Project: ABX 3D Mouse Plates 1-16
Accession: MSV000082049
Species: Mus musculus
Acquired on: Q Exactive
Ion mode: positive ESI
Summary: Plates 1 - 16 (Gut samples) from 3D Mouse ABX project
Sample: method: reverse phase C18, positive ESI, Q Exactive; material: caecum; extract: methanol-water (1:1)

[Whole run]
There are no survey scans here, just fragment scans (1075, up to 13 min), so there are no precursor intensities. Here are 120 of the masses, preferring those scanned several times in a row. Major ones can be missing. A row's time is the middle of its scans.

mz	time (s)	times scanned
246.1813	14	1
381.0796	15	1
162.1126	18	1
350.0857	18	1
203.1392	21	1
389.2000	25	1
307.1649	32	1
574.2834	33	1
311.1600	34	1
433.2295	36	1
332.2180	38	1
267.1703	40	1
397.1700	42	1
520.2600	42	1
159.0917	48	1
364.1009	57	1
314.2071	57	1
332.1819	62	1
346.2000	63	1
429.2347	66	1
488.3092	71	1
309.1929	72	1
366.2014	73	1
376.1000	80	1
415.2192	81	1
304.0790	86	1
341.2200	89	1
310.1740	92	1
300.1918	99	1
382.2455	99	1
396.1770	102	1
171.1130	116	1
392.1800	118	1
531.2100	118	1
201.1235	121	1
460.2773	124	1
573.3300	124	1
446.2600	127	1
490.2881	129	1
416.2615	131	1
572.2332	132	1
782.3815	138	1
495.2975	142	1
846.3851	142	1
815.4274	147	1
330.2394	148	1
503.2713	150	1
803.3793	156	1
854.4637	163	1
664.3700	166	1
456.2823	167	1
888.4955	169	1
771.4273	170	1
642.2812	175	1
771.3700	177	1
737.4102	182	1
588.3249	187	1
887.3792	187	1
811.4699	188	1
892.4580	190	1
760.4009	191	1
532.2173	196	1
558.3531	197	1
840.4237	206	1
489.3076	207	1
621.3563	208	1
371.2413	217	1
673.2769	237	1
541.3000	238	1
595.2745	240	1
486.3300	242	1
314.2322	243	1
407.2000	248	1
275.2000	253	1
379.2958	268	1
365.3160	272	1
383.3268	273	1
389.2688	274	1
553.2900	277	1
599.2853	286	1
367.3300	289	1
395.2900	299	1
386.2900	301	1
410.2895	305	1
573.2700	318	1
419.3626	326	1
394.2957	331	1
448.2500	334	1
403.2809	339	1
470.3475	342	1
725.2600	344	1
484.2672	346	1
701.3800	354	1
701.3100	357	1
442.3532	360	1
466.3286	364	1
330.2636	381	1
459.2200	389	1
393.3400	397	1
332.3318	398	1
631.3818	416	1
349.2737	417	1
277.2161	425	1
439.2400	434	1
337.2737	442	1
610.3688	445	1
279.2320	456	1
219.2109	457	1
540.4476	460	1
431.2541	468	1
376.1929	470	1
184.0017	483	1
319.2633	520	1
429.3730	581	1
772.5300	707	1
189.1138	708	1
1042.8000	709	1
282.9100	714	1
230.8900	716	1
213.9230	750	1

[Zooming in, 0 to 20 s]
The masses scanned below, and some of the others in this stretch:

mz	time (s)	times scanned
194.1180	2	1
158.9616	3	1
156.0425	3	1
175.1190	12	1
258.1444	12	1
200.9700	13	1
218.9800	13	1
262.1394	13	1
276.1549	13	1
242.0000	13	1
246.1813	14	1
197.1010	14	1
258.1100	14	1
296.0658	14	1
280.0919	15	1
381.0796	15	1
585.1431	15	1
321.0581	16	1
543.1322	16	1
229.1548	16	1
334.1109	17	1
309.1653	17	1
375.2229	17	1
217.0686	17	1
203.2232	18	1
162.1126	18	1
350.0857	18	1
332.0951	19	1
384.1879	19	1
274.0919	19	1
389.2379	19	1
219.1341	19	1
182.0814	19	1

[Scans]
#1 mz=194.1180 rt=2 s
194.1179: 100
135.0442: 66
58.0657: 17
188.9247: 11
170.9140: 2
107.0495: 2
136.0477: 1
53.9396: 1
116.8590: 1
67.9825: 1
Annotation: [M]+ of C11H16NO2; best candidate, uncertain: (4-carboxyphenyl)methyl-trimethylazanium, C[N+](C)(C)Cc1ccc(C(=O)O)cc1.
Chance of each structure for C11H16NO2 [M]+: (4-carboxyphenyl)methyl-trimethylazanium, C[N+](C)(C)Cc1ccc(C(=O)O)cc1 0.57; (3-carboxyphenyl)methyl-trimethylazanium, C[N+](C)(C)Cc1cccc(C(=O)O)c1 0.06; not listed 0.37
Annotated peaks: 58.0657 C3H8N+ (loss of C8H8O2); 135.0442 C8H7O2+ (loss of C3H9N); 194.1179 precursor

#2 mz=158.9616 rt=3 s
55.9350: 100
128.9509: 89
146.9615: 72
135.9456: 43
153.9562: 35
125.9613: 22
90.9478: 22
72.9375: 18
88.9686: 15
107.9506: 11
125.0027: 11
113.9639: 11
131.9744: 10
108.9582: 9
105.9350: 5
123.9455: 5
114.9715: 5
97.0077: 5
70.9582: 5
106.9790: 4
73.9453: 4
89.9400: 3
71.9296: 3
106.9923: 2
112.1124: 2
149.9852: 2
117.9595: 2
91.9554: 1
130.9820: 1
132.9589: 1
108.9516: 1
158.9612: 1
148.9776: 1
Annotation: Reads as salt cluster ion.

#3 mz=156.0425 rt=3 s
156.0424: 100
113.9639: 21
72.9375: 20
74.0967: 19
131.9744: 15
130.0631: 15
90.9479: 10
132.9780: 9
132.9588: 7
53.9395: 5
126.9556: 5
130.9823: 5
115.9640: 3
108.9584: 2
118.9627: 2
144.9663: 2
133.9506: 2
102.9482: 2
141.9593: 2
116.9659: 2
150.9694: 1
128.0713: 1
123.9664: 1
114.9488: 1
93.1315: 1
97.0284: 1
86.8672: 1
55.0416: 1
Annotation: Reads as inorganic or metal-containing ion. This scan alone may not settle the call.

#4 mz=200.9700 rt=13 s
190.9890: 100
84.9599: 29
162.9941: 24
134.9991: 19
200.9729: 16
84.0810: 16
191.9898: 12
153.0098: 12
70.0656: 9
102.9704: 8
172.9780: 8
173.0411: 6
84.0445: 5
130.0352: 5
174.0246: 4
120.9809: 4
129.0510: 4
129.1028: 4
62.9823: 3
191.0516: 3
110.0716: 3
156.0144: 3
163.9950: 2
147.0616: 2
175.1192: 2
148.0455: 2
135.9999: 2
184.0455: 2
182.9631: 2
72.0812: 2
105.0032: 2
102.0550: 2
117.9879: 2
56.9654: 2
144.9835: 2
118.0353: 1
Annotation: No confident formula. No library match.

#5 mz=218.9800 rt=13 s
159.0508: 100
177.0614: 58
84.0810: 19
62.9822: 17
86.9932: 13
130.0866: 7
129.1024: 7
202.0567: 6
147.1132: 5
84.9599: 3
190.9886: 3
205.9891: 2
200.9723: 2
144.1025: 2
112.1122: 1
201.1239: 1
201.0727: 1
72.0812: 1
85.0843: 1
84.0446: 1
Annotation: Reads as inorganic or metal-containing ion. This scan alone may not settle the call.

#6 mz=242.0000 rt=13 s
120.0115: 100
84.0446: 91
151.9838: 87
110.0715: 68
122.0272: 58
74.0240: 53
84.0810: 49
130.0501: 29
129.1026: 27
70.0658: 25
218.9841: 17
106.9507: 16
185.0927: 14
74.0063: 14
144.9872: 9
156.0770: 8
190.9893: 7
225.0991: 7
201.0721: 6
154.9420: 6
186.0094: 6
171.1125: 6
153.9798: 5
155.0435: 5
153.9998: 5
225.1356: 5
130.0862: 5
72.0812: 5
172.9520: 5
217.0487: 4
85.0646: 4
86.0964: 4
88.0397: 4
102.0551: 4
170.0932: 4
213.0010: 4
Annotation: Reads as inorganic or metal-containing ion. This scan alone may not settle the call.

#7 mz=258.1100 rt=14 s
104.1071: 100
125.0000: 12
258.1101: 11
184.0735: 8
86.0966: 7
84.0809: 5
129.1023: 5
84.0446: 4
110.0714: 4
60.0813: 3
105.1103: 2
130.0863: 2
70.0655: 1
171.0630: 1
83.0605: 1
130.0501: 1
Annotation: [M+H]+ of Glycero-3-phosphocholine (C8H20NO6P); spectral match. C[N+](C)(C)CCOP(=O)([O-])OCC(O)CO.
Annotated peaks: 60.0813 C3H10N+ (loss of C5H11O6P); 86.0966 C5H12N+ (loss of C3H9O6P); 104.1071 C5H14NO+ (loss of C3H7O5P); 125.0000 C2H6O4P+ (loss of C6H15NO2); 184.0735 C5H15NO4P+ (loss of C3H6O2); 258.1101 precursor

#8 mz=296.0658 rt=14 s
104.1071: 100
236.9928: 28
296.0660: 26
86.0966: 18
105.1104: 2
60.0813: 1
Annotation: Comes out with scan 7, and together they fit one molecule, C8H20NO6P, as [M+H]+ there and [M+K]+ here. [M+K]+ of C8H20NO6P, probably Glycero-3-phosphocholine, C[N+](C)(C)CCOP(=O)([O-])OCC(O)CO.
Chance of each structure for C8H20NO6P [M+K]+: Glycero-3-phosphocholine, C[N+](C)(C)CCOP(=O)([O-])OCC(O)CO 0.87; not listed 0.13
Annotated peaks: 86.0966 C5H12N+; 104.1071 C5H14NO+ choline; 236.9928 C5H11KO6P+ (*CCOP(=O)([O-])OCC(O)CO); 296.0660 precursor

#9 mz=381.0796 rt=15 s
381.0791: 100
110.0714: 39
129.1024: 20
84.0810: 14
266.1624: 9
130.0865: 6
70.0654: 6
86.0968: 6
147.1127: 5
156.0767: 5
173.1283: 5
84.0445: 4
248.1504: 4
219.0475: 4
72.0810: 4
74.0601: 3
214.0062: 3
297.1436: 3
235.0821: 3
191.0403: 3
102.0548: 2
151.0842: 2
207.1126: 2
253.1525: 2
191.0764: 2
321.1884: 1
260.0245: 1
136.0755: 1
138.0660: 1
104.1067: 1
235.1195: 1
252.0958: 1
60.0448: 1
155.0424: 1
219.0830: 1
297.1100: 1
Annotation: Fragments with one fitting formula: 156.0767 C6H10N3O2+, 147.1127 C6H15N2O2+, 130.0865 C6H12NO2+, 110.0714 C5H8N3+, 86.0968 C5H12N+, 84.0810 C5H10N+, 84.0445 C4H6NO+, 74.0601 C3H8NO+, 72.0810 C4H10N+, 70.0654 C4H8N+. No confident formula. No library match.

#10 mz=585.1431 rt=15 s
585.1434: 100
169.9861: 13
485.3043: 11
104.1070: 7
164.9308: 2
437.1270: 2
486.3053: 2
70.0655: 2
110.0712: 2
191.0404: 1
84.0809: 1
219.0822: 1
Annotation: Fragments with one fitting formula: 110.0712 C5H8N3+, 104.1070 C5H14NO+, 84.0809 C5H10N+, 70.0655 C4H8N+. No confident formula. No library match.

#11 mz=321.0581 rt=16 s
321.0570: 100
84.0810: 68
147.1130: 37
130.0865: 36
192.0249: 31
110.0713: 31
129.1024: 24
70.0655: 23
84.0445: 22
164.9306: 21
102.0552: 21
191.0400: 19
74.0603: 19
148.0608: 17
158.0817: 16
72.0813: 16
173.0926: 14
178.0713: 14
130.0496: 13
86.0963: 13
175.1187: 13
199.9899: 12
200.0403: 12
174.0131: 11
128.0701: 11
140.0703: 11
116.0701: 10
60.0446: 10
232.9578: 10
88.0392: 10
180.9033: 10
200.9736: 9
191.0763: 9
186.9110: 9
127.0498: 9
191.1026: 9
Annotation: Reads as inorganic or metal-containing ion. This scan alone may not settle the call.

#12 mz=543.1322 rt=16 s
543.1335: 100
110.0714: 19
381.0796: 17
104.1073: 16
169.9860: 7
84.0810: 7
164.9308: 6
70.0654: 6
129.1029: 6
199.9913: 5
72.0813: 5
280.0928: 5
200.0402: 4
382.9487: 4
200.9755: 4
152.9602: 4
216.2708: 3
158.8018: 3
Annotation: Neutral losses: C6H10O5 to 381.0796. Fragments with one fitting formula: 110.0714 C5H8N3+, 104.1073 C5H14NO+, 84.0810 C5H10N+, 72.0813 C4H10N+, 70.0654 C4H8N+. No confident formula. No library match.

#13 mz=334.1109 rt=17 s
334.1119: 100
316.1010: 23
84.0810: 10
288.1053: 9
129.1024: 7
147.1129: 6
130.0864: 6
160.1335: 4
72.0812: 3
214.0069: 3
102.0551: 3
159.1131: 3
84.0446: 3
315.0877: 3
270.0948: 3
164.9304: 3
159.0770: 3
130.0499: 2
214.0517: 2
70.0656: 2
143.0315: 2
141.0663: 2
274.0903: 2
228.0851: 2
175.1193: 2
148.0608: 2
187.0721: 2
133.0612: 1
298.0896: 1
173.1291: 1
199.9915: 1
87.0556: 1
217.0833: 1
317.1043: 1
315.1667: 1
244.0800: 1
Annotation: The ion is C11H21NNaO9+. This ion alone may not settle the call.
Annotated peaks: 70.0656 C4H8N+; 72.0812 C4H10N+; 84.0446 C4H6NO+; 84.0810 C5H10N+; 102.0551 C4H8NO2+; 130.0499 C5H8NO3+; 130.0864 C6H12NO2+; 143.0315 C4H8NaO4+ (loss of C7H13NO5); 148.0608 C5H10NO4+ (loss of C6H11NaO5); 160.1335 C8H18NO2+ (loss of C3H3NaO7); 228.0851 C8H15NNaO5+ (loss of C3H6O4); 244.0800 C8H15NNaO6+ (loss of C3H6O3); 270.0948 C10H17NNaO6+ (loss of CH2O2 + H2O); 274.0903 C9H17NNaO7+ (loss of C2H4O2); 288.1053 C10H19NNaO7+ (loss of CH2O2); 316.1010 C11H19NNaO8+ (loss of H2O); 334.1119 precursor

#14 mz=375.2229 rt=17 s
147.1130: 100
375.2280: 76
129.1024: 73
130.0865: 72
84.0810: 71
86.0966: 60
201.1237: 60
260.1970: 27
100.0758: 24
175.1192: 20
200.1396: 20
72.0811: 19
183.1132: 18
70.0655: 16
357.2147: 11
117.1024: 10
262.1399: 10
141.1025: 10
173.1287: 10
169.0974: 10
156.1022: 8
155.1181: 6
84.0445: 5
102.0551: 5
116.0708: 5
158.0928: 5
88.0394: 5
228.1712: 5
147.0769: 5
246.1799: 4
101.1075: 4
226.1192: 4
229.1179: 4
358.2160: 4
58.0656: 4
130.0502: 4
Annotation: Ranked ion formulas (unconfirmed): C16H31N4O6+ 0.54. The first would be C16H30N4O6 as [M+H]+. Under C16H31N4O6+: fragments: 357.2147 C16H29N4O5+, 262.1399 C10H20N3O5+, 260.1970 C12H26N3O3+, 229.1179 C10H17N2O4+, 228.1712 C11H22N3O2+, 226.1192 C10H16N3O3+, 201.1237 C9H17N2O3+, 200.1396 C9H18N3O2+, 183.1132 C9H15N2O2+, 175.1192 C6H15N4O2+, 173.1287 C8H17N2O2+, 169.0974 C8H13N2O2+, 158.0928 C6H12N3O2+, 156.1022 C8H14NO2+, 155.1181 C8H15N2O+, 147.1130 C6H15N2O2+, 147.0769 C5H11N2O3+, 141.1025 C7H13N2O+, 130.0865 C6H12NO2+, 130.0502 C5H8NO3+, 117.1024 C5H13N2O+, 116.0708 C5H10NO2+, 102.0551 C4H8NO2+, 101.1075 C5H13N2+, 100.0758 C5H10NO+, 88.0394 C3H6NO2+, 86.0966 C5H12N+, 84.0810 C5H10N+, 84.0445 C4H6NO+, 72.0811 C4H10N+, 70.0655 C4H8N+, 58.0656 C3H8N+. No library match. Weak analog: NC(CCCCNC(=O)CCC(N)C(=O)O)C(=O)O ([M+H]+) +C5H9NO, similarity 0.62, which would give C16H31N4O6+.

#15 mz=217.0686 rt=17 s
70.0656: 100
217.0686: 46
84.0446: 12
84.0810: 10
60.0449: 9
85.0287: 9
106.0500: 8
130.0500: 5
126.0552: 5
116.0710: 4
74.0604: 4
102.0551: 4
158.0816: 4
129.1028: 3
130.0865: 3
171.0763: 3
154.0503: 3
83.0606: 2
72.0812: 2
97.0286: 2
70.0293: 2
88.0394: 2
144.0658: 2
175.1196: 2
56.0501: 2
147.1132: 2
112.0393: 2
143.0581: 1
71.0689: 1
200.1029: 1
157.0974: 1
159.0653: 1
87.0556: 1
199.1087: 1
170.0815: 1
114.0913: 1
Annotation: Fragments with one fitting formula: 106.0500 C3H8NO3+, 84.0446 C4H6NO+, 70.0656 C4H8N+, 60.0449 C2H6NO+. No confident formula. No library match.

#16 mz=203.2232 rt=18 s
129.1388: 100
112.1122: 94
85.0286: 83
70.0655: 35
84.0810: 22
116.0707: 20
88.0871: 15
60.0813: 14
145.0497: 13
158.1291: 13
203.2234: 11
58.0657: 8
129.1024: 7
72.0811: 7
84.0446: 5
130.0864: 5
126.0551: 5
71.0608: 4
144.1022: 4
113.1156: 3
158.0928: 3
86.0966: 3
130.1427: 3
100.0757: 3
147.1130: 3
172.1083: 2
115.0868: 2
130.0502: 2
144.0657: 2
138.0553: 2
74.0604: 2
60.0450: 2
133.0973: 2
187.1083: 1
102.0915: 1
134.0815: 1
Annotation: Best structure, with high confidence: Spermine, NCCCNCCCCNCCCN (C10H26N4, [M+H]+).

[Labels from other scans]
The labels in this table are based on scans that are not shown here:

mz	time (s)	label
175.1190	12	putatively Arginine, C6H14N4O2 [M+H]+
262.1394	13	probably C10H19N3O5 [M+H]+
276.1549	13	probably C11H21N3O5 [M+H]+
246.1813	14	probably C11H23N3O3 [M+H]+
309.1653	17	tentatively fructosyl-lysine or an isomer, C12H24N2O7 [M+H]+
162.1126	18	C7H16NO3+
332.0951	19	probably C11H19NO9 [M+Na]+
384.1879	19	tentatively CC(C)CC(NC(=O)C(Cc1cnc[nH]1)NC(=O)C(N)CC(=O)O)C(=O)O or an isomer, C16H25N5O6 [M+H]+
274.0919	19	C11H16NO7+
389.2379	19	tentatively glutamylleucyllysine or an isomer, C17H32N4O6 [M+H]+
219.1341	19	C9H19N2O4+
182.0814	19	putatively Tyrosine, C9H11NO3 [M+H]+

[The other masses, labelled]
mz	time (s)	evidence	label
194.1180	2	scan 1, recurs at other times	tentatively (4-carboxyphenyl)methyl-trimethylazanium, C11H16NO2 [M]+, usually a lab contaminant (perhaps background, or a peak's tail)
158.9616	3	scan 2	probably a salt cluster ion
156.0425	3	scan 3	probably an inorganic or metal-containing ion
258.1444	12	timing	probably [M+H-H2O]+ of the molecule that gives 276.1549 (C11H21N3O5)
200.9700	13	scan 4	not assigned
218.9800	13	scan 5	probably an inorganic or metal-containing ion
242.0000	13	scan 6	probably an inorganic or metal-containing ion
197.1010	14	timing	probably [M+Na]+ of the molecule that gives 175.1190 (putatively Arginine)
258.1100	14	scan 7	putatively Glycero-3-phosphocholine, C8H20NO6P [M+H]+
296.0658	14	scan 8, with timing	probably [M+K]+ of the molecule that gives 258.1100 (putatively Glycero-3-phosphocholine)
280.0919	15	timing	probably [M+Na]+ of the molecule that gives 258.1100 (putatively Glycero-3-phosphocholine)
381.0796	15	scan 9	not assigned
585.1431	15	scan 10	not assigned
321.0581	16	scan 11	probably an inorganic or metal-containing ion
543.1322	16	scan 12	not assigned
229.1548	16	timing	probably [M+H-NH3]+ of the molecule that gives 246.1813 (C11H23N3O3)
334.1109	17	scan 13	probably C11H21NNaO9+
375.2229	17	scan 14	not assigned
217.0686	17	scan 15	not assigned
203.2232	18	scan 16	likely Spermine, C10H26N4 [M+H]+
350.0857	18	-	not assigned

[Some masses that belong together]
- At 12 s, 2 masses probably come from one molecule, putatively Arginine (C6H14N4O2): 175.1190 [M+H]+ and 197.1010 [M+Na]+.
- At 13 s, 2 masses probably come from one molecule, C11H21N3O5: 276.1549 [M+H]+ and 258.1444 [M+H-H2O]+.
- At 14 s, 2 masses probably come from one molecule, C11H23N3O3: 246.1813 [M+H]+ and 229.1548 [M+H-NH3]+.
- At 14 s, 3 masses probably come from one molecule, putatively Glycero-3-phosphocholine (C8H20NO6P): 258.1100 [M+H]+, 280.0919 [M+Na]+ and 296.0658 [M+K]+.